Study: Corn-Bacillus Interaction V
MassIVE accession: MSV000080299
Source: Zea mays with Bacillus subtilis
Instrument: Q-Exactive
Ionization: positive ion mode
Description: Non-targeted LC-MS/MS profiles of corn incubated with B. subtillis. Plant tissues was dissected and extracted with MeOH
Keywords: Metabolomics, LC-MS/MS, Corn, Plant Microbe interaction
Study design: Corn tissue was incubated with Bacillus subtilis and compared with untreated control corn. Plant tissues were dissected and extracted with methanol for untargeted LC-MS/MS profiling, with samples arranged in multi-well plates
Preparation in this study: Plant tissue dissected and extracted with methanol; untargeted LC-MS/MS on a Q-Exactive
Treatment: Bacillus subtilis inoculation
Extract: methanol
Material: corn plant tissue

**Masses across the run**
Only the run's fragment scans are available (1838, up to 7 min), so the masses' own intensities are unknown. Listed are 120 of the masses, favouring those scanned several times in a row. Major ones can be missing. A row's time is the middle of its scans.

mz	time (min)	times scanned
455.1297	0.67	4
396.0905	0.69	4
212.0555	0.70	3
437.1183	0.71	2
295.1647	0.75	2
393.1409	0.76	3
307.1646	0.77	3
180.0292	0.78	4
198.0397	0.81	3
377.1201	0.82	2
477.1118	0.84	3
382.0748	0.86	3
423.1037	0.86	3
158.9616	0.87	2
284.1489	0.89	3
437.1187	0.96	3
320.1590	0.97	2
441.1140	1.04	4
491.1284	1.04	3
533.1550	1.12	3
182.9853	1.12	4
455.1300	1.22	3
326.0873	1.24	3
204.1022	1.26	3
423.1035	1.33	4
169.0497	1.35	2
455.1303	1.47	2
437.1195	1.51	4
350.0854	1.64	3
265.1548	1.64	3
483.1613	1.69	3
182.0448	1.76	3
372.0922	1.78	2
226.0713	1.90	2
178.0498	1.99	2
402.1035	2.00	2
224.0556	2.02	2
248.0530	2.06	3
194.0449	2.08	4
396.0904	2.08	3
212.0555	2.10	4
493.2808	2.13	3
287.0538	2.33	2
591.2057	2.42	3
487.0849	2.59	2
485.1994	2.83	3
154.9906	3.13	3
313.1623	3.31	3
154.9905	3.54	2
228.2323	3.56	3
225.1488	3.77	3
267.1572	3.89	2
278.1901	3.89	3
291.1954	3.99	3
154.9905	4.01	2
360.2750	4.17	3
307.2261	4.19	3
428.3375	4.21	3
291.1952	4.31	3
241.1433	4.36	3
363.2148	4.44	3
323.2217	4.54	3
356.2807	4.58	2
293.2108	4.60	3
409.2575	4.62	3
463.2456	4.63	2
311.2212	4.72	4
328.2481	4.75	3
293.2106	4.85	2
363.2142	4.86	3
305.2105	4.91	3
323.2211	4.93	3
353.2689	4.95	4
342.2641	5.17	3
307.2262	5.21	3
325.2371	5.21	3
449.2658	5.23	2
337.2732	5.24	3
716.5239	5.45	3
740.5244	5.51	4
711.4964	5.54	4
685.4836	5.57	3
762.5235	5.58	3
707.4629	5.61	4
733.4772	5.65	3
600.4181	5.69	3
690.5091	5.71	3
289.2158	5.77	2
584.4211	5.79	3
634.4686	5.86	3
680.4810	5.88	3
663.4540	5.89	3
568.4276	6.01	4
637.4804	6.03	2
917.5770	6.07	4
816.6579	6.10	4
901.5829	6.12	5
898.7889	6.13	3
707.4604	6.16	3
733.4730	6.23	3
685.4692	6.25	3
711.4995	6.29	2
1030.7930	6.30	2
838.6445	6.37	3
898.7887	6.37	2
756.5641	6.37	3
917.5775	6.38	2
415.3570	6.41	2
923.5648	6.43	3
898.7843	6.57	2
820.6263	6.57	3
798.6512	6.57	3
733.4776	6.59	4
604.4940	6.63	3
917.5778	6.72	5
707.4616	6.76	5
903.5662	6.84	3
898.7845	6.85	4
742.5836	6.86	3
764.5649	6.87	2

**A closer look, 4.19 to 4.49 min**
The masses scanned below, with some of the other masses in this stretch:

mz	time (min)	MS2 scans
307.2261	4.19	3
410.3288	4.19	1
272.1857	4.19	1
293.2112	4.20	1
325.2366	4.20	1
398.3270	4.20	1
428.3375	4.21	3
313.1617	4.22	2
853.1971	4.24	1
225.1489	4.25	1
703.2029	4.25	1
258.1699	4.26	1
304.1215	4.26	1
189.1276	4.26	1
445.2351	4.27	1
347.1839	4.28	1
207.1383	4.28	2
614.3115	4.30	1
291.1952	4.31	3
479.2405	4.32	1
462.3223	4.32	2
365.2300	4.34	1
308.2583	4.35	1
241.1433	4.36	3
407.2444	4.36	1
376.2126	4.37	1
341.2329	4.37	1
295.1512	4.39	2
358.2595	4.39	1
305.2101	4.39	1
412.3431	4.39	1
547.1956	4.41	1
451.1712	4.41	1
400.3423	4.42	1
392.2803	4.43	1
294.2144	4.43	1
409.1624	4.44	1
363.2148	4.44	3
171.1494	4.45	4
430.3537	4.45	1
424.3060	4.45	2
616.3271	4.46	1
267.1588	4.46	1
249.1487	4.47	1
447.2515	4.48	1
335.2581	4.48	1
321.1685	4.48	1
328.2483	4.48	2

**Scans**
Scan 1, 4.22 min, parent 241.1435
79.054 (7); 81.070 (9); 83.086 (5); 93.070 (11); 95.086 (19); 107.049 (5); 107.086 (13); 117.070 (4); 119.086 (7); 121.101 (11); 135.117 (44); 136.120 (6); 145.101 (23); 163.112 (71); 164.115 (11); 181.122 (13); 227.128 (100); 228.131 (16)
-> Ion C13H21O4+, likely [M+H]+ of C13H20O4; structure open.
Peak formulas, by exact mass:
- m/z 227.128 C12H19O4+
- m/z 181.122 C11H17O2+
- m/z 163.112 C11H15O+
- m/z 145.101 C11H13+
- m/z 135.117 C10H15+
- m/z 121.101 C9H13+
- m/z 119.086 C9H11+
- m/z 117.070 C9H9+
- m/z 107.086 C8H11+
- m/z 107.049 C7H7O+
- m/z 95.086 C7H11+
- m/z 93.070 C7H9+
- m/z 83.086 C6H11+
- m/z 81.070 C6H9+
- m/z 79.054 C6H7+

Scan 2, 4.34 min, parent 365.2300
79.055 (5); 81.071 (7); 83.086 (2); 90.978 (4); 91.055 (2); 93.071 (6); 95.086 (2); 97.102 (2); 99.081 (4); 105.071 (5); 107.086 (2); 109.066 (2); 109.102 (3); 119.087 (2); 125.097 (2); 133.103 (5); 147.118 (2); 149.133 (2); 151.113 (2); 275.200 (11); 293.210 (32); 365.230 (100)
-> Ion C19H34NaO5+, likely [M+Na]+ of C19H34O5; structure open. Another ion of the same compound would help confirm this.
Peak formulas, by exact mass:
- m/z 365.230 C19H34NaO5+ precursor
- m/z 151.113 C10H15O+
- m/z 149.133 C11H17+
- m/z 125.097 C8H13O+
- m/z 109.102 C8H13+
- m/z 107.086 C8H11+
- m/z 99.081 C6H11O+
- m/z 97.102 C7H13+
- m/z 95.086 C7H11+
- m/z 93.071 C7H9+
- m/z 91.055 C7H7+
- m/z 83.086 C6H11+
- m/z 81.071 C6H9+
- m/z 79.055 C6H7+

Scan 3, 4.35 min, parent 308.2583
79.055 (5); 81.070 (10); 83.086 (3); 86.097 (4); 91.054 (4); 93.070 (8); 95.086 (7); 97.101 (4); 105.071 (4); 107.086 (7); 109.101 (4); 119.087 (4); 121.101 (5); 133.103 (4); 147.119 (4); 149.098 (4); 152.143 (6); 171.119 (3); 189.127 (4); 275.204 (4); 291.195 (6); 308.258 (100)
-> The ion is C19H34NO2+.
Peak formulas, by exact mass:
- m/z 308.258 C19H34NO2+ precursor
- m/z 152.143 C10H18N+
- m/z 121.101 C9H13+
- m/z 109.101 C8H13+
- m/z 107.086 C8H11+
- m/z 105.071 C8H9+
- m/z 97.101 C7H13+
- m/z 95.086 C7H11+
- m/z 93.070 C7H9+
- m/z 91.054 C7H7+
- m/z 86.097 C5H12N+
- m/z 83.086 C6H11+
- m/z 81.070 C6H9+
- m/z 79.055 C6H7+

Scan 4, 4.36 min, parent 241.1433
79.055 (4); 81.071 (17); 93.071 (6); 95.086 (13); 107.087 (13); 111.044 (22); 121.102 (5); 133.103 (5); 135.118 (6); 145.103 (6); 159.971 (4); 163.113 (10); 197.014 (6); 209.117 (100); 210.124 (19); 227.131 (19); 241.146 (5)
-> Ion C13H21O4+, likely [M+H]+ of C13H20O4; structure open.
Structure candidates for C13H20O4 [M+H]+, most likely first:
- methyl 7-(3-hydroxy-5-oxocyclopenten-1-yl)heptanoate, COC(=O)CCCCCCC1=CC(O)CC1=O (17%)
- methyl 7-(2,5-dioxocyclopentyl)heptanoate, COC(=O)CCCCCCC1C(=O)CCC1=O (3%)
- none of these (80%)
Peak formulas, by exact mass:
- m/z 241.146 C13H21O4+ precursor
- m/z 210.124 C12H18O3+•
- m/z 209.117 C12H17O3+
- m/z 121.102 C9H13+
- m/z 111.044 C6H7O2+
- m/z 95.086 C7H11+
- m/z 93.071 C7H9+
- m/z 81.071 C6H9+
- m/z 79.055 C6H7+

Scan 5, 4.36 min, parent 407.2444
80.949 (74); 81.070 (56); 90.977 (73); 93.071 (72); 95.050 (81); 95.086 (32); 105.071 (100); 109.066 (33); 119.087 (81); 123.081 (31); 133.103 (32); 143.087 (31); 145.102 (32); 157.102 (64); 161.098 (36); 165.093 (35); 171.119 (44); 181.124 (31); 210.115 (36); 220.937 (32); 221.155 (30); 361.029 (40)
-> Small ions: 157.102 C12H13+, 123.081 C8H11O+, 109.066 C7H9O+, 105.071 C8H9+, 95.086 C7H11+, 95.050 C6H7O+, 93.071 C7H9+, 81.070 C6H9+.

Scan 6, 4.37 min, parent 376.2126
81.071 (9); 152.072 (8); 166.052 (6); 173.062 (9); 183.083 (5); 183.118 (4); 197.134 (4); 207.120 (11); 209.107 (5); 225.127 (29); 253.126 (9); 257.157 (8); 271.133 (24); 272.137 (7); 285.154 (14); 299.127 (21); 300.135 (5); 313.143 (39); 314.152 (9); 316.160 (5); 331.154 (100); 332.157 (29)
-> Precursor loses C2H7N to 331.154. Small ions: 81.071 C6H9+.

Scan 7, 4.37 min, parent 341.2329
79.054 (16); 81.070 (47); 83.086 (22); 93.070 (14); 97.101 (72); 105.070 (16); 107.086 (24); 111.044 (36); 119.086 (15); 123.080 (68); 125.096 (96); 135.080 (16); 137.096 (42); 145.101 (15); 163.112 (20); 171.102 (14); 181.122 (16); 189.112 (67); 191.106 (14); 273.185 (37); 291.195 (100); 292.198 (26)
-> The ion is C19H33O5+.
Peak formulas, by exact mass:
- m/z 291.195 C18H27O3+
- m/z 273.185 C18H25O2+
- m/z 189.112 C9H17O4+
- m/z 181.122 C11H17O2+
- m/z 171.102 C9H15O3+
- m/z 163.112 C11H15O+
- m/z 145.101 C11H13+
- m/z 137.096 C9H13O+
- m/z 135.080 C9H11O+
- m/z 125.096 C8H13O+
- m/z 123.080 C8H11O+
- m/z 119.086 C9H11+
- m/z 111.044 C6H7O2+
- m/z 107.086 C8H11+
- m/z 105.070 C8H9+
- m/z 97.101 C7H13+
- m/z 93.070 C7H9+
- m/z 83.086 C6H11+
- m/z 81.070 C6H9+
- m/z 79.054 C6H7+

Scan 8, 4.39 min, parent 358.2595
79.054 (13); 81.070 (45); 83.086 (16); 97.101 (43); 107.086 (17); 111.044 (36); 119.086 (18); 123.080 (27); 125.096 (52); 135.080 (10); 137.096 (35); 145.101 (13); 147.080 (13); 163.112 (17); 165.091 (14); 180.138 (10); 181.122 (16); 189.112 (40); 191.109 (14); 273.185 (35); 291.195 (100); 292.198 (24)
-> Ion C19H36NO5+, likely [M+NH4]+ of C19H32O5; structure open.
Peak formulas, by exact mass:
- m/z 291.195 C18H27O3+
- m/z 273.185 C18H25O2+
- m/z 189.112 C9H17O4+
- m/z 181.122 C11H17O2+
- m/z 180.138 C11H18NO+
- m/z 165.091 C10H13O2+
- m/z 163.112 C11H15O+
- m/z 147.080 C10H11O+
- m/z 145.101 C11H13+
- m/z 137.096 C9H13O+
- m/z 135.080 C9H11O+
- m/z 125.096 C8H13O+
- m/z 123.080 C8H11O+
- m/z 119.086 C9H11+
- m/z 111.044 C6H7O2+
- m/z 107.086 C8H11+
- m/z 97.101 C7H13+
- m/z 83.086 C6H11+
- m/z 81.070 C6H9+
- m/z 79.054 C6H7+

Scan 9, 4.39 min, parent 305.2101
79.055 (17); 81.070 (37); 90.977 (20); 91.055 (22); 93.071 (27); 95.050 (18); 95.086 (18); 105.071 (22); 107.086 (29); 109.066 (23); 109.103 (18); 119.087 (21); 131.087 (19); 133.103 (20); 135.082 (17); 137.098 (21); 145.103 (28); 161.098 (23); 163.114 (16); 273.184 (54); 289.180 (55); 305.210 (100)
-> The ion is C19H29O3+. A better scan would help confirm this.

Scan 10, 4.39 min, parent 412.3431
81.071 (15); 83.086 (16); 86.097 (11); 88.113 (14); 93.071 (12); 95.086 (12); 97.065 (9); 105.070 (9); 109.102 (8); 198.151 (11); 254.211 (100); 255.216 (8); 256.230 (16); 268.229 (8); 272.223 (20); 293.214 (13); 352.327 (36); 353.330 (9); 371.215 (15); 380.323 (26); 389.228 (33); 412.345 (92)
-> Best ion formula, uncertain: C24H46NO4+. A better scan would help confirm this.
Peak formulas, by exact mass:
- m/z 412.345 C24H46NO4+ precursor
- m/z 272.223 C15H30NO3+
- m/z 254.211 C15H28NO2+
- m/z 109.102 C8H13+
- m/z 105.070 C8H9+
- m/z 97.065 C6H9O+
- m/z 95.086 C7H11+
- m/z 93.071 C7H9+
- m/z 88.113 C5H14N+
- m/z 86.097 C5H12N+
- m/z 83.086 C6H11+
- m/z 81.071 C6H9+

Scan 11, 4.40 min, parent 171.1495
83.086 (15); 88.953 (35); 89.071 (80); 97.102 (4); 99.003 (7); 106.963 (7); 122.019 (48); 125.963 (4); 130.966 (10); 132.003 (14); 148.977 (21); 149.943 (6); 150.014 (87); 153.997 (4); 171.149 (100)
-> Best ion formula, uncertain: C9H19N2O+. This spectrum alone may not be enough to confirm it. Some main peaks are unassigned, so the spectrum may be mixed.

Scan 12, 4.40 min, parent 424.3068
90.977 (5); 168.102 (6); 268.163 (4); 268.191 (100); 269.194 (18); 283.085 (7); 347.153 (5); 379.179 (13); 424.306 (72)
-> Formula candidates: C24H42NO5+, score 0.09.

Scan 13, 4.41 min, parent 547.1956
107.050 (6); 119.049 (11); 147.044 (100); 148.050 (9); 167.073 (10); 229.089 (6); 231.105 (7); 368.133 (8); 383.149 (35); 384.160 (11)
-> Best ion formula, uncertain: C31H31O9+. A better scan would help confirm this.
Peak formulas, by exact mass:
- m/z 383.149 C22H23O6+
- m/z 147.044 C9H7O2+
- m/z 119.049 C8H7O+

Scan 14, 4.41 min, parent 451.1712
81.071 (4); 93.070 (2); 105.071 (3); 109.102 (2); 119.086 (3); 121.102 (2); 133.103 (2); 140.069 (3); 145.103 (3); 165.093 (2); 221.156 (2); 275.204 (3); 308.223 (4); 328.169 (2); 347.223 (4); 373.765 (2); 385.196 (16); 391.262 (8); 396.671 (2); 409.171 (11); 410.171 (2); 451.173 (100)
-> Best ion formula, uncertain: C24H28NaO7+. A better scan would help confirm this.

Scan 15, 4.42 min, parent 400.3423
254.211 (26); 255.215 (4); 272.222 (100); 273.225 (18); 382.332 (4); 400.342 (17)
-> The ion is C23H46NO4+.
Peak formulas, by exact mass:
- m/z 400.342 C23H46NO4+ precursor
- m/z 382.332 C23H44NO3+
- m/z 272.222 C15H30NO3+
- m/z 254.211 C15H28NO2+

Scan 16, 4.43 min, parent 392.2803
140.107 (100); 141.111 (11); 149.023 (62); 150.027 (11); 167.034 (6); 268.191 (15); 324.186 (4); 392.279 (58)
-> Formula candidates: C23H38NO4+, score 0.80. If C23H38NO4+: assigned ions: 268.191 C15H26NO3+, 167.034 C8H7O4+, 149.023 C8H5O3+, 140.107 C8H14NO+.

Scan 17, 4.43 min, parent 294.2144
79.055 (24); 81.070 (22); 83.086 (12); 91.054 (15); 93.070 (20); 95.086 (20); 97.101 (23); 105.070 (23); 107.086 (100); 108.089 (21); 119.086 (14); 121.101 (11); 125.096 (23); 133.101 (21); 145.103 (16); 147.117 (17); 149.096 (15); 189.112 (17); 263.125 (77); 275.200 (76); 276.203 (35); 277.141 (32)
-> The ion is C18H29O3+. What was isolated is the M+1 isotope of that ion.

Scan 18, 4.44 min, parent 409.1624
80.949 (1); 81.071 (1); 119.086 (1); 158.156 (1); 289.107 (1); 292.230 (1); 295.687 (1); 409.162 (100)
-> Best ion formula, uncertain: C22H26NaO6+.

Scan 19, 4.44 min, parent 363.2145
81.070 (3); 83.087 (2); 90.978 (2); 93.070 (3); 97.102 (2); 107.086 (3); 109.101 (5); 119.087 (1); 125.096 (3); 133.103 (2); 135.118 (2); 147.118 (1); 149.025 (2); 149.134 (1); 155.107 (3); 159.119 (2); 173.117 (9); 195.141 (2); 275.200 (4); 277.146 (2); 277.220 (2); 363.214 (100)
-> Appears at about the same time as scan 8, and together they fit one molecule, C19H32O5, as [M+NH4]+ there and [M+Na]+ here. The ion is then C19H32NaO5+.
Peak formulas, by exact mass:
- m/z 363.214 C19H32NaO5+ precursor
- m/z 275.200 C18H27O2+
- m/z 173.117 C9H17O3+
- m/z 155.107 C9H15O2+
- m/z 125.096 C8H13O+
- m/z 109.101 C8H13+
- m/z 107.086 C8H11+
- m/z 93.070 C7H9+
- m/z 83.087 C6H11+
- m/z 81.070 C6H9+

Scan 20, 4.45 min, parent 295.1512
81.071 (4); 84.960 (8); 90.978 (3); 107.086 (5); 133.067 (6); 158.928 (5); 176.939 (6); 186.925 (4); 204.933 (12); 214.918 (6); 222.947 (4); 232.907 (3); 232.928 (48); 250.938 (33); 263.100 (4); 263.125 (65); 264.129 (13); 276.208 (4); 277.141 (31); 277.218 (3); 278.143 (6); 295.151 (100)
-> Ion C14H24NaO5+, likely [M+Na]+ of C14H24O5; structure open.

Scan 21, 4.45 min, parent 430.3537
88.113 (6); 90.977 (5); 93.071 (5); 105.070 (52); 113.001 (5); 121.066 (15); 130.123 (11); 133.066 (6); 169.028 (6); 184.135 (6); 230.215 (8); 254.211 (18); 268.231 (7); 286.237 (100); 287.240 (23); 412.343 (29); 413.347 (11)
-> Formula candidates: C24H48NO5+, score 0.91. If right, neutral C24H47NO5, [M+H]+. If C24H48NO5+: fragment formulas: 412.343 C24H46NO4+, 286.237 C16H32NO3+, 254.211 C15H28NO2+, 130.123 C7H16NO+, 105.070 C8H9+, 93.071 C7H9+, 88.113 C5H14N+. Precursor loses H2O to 412.343.

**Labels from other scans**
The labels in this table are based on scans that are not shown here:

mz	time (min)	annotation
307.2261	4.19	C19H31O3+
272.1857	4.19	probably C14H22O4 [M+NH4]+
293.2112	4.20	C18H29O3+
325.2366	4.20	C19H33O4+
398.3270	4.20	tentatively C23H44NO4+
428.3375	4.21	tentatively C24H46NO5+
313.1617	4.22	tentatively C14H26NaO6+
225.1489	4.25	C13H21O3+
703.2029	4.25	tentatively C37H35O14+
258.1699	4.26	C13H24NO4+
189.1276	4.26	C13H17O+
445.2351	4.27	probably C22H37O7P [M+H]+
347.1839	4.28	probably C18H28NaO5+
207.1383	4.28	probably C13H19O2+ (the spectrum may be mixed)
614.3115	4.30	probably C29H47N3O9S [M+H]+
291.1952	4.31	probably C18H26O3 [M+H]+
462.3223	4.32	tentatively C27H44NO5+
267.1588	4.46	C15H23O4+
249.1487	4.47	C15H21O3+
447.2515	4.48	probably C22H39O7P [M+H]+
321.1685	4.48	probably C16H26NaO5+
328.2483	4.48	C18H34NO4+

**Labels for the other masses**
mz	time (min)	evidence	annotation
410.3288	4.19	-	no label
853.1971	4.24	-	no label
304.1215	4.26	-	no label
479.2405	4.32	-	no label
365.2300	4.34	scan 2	probably C19H34O5 [M+Na]+
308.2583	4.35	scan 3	C19H34NO2+
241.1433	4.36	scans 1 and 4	probably C13H20O4 [M+H]+
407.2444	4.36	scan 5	no label
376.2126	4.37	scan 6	no label
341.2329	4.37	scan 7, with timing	probably [M+H]+ of the molecule that gives 358.2595 (C19H32O5)
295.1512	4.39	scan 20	probably C14H24O5 [M+Na]+
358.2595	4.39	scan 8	probably C19H32O5 [M+NH4]+
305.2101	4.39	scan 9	probably C19H29O3+
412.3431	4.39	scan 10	tentatively C24H46NO4+
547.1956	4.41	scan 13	tentatively C31H31O9+
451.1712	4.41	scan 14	tentatively C24H28NaO7+
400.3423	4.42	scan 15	C23H46NO4+
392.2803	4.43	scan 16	no label
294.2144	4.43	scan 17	perhaps an isotope peak of C18H29O3+
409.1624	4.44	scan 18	tentatively C22H26NaO6+
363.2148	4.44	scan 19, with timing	probably [M+Na]+ of the molecule that gives 358.2595 (C19H32O5)
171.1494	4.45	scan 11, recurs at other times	tentatively C9H19N2O+ (the spectrum may be mixed) (perhaps background, or a peak's tail)
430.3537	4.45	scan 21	no label
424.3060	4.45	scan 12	no label
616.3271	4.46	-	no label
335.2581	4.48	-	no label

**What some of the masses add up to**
- At 4.39 min, 3 masses probably come from one molecule, C19H32O5: 358.2595 [M+NH4]+, 341.2329 [M+H]+ and 363.2148 [M+Na]+.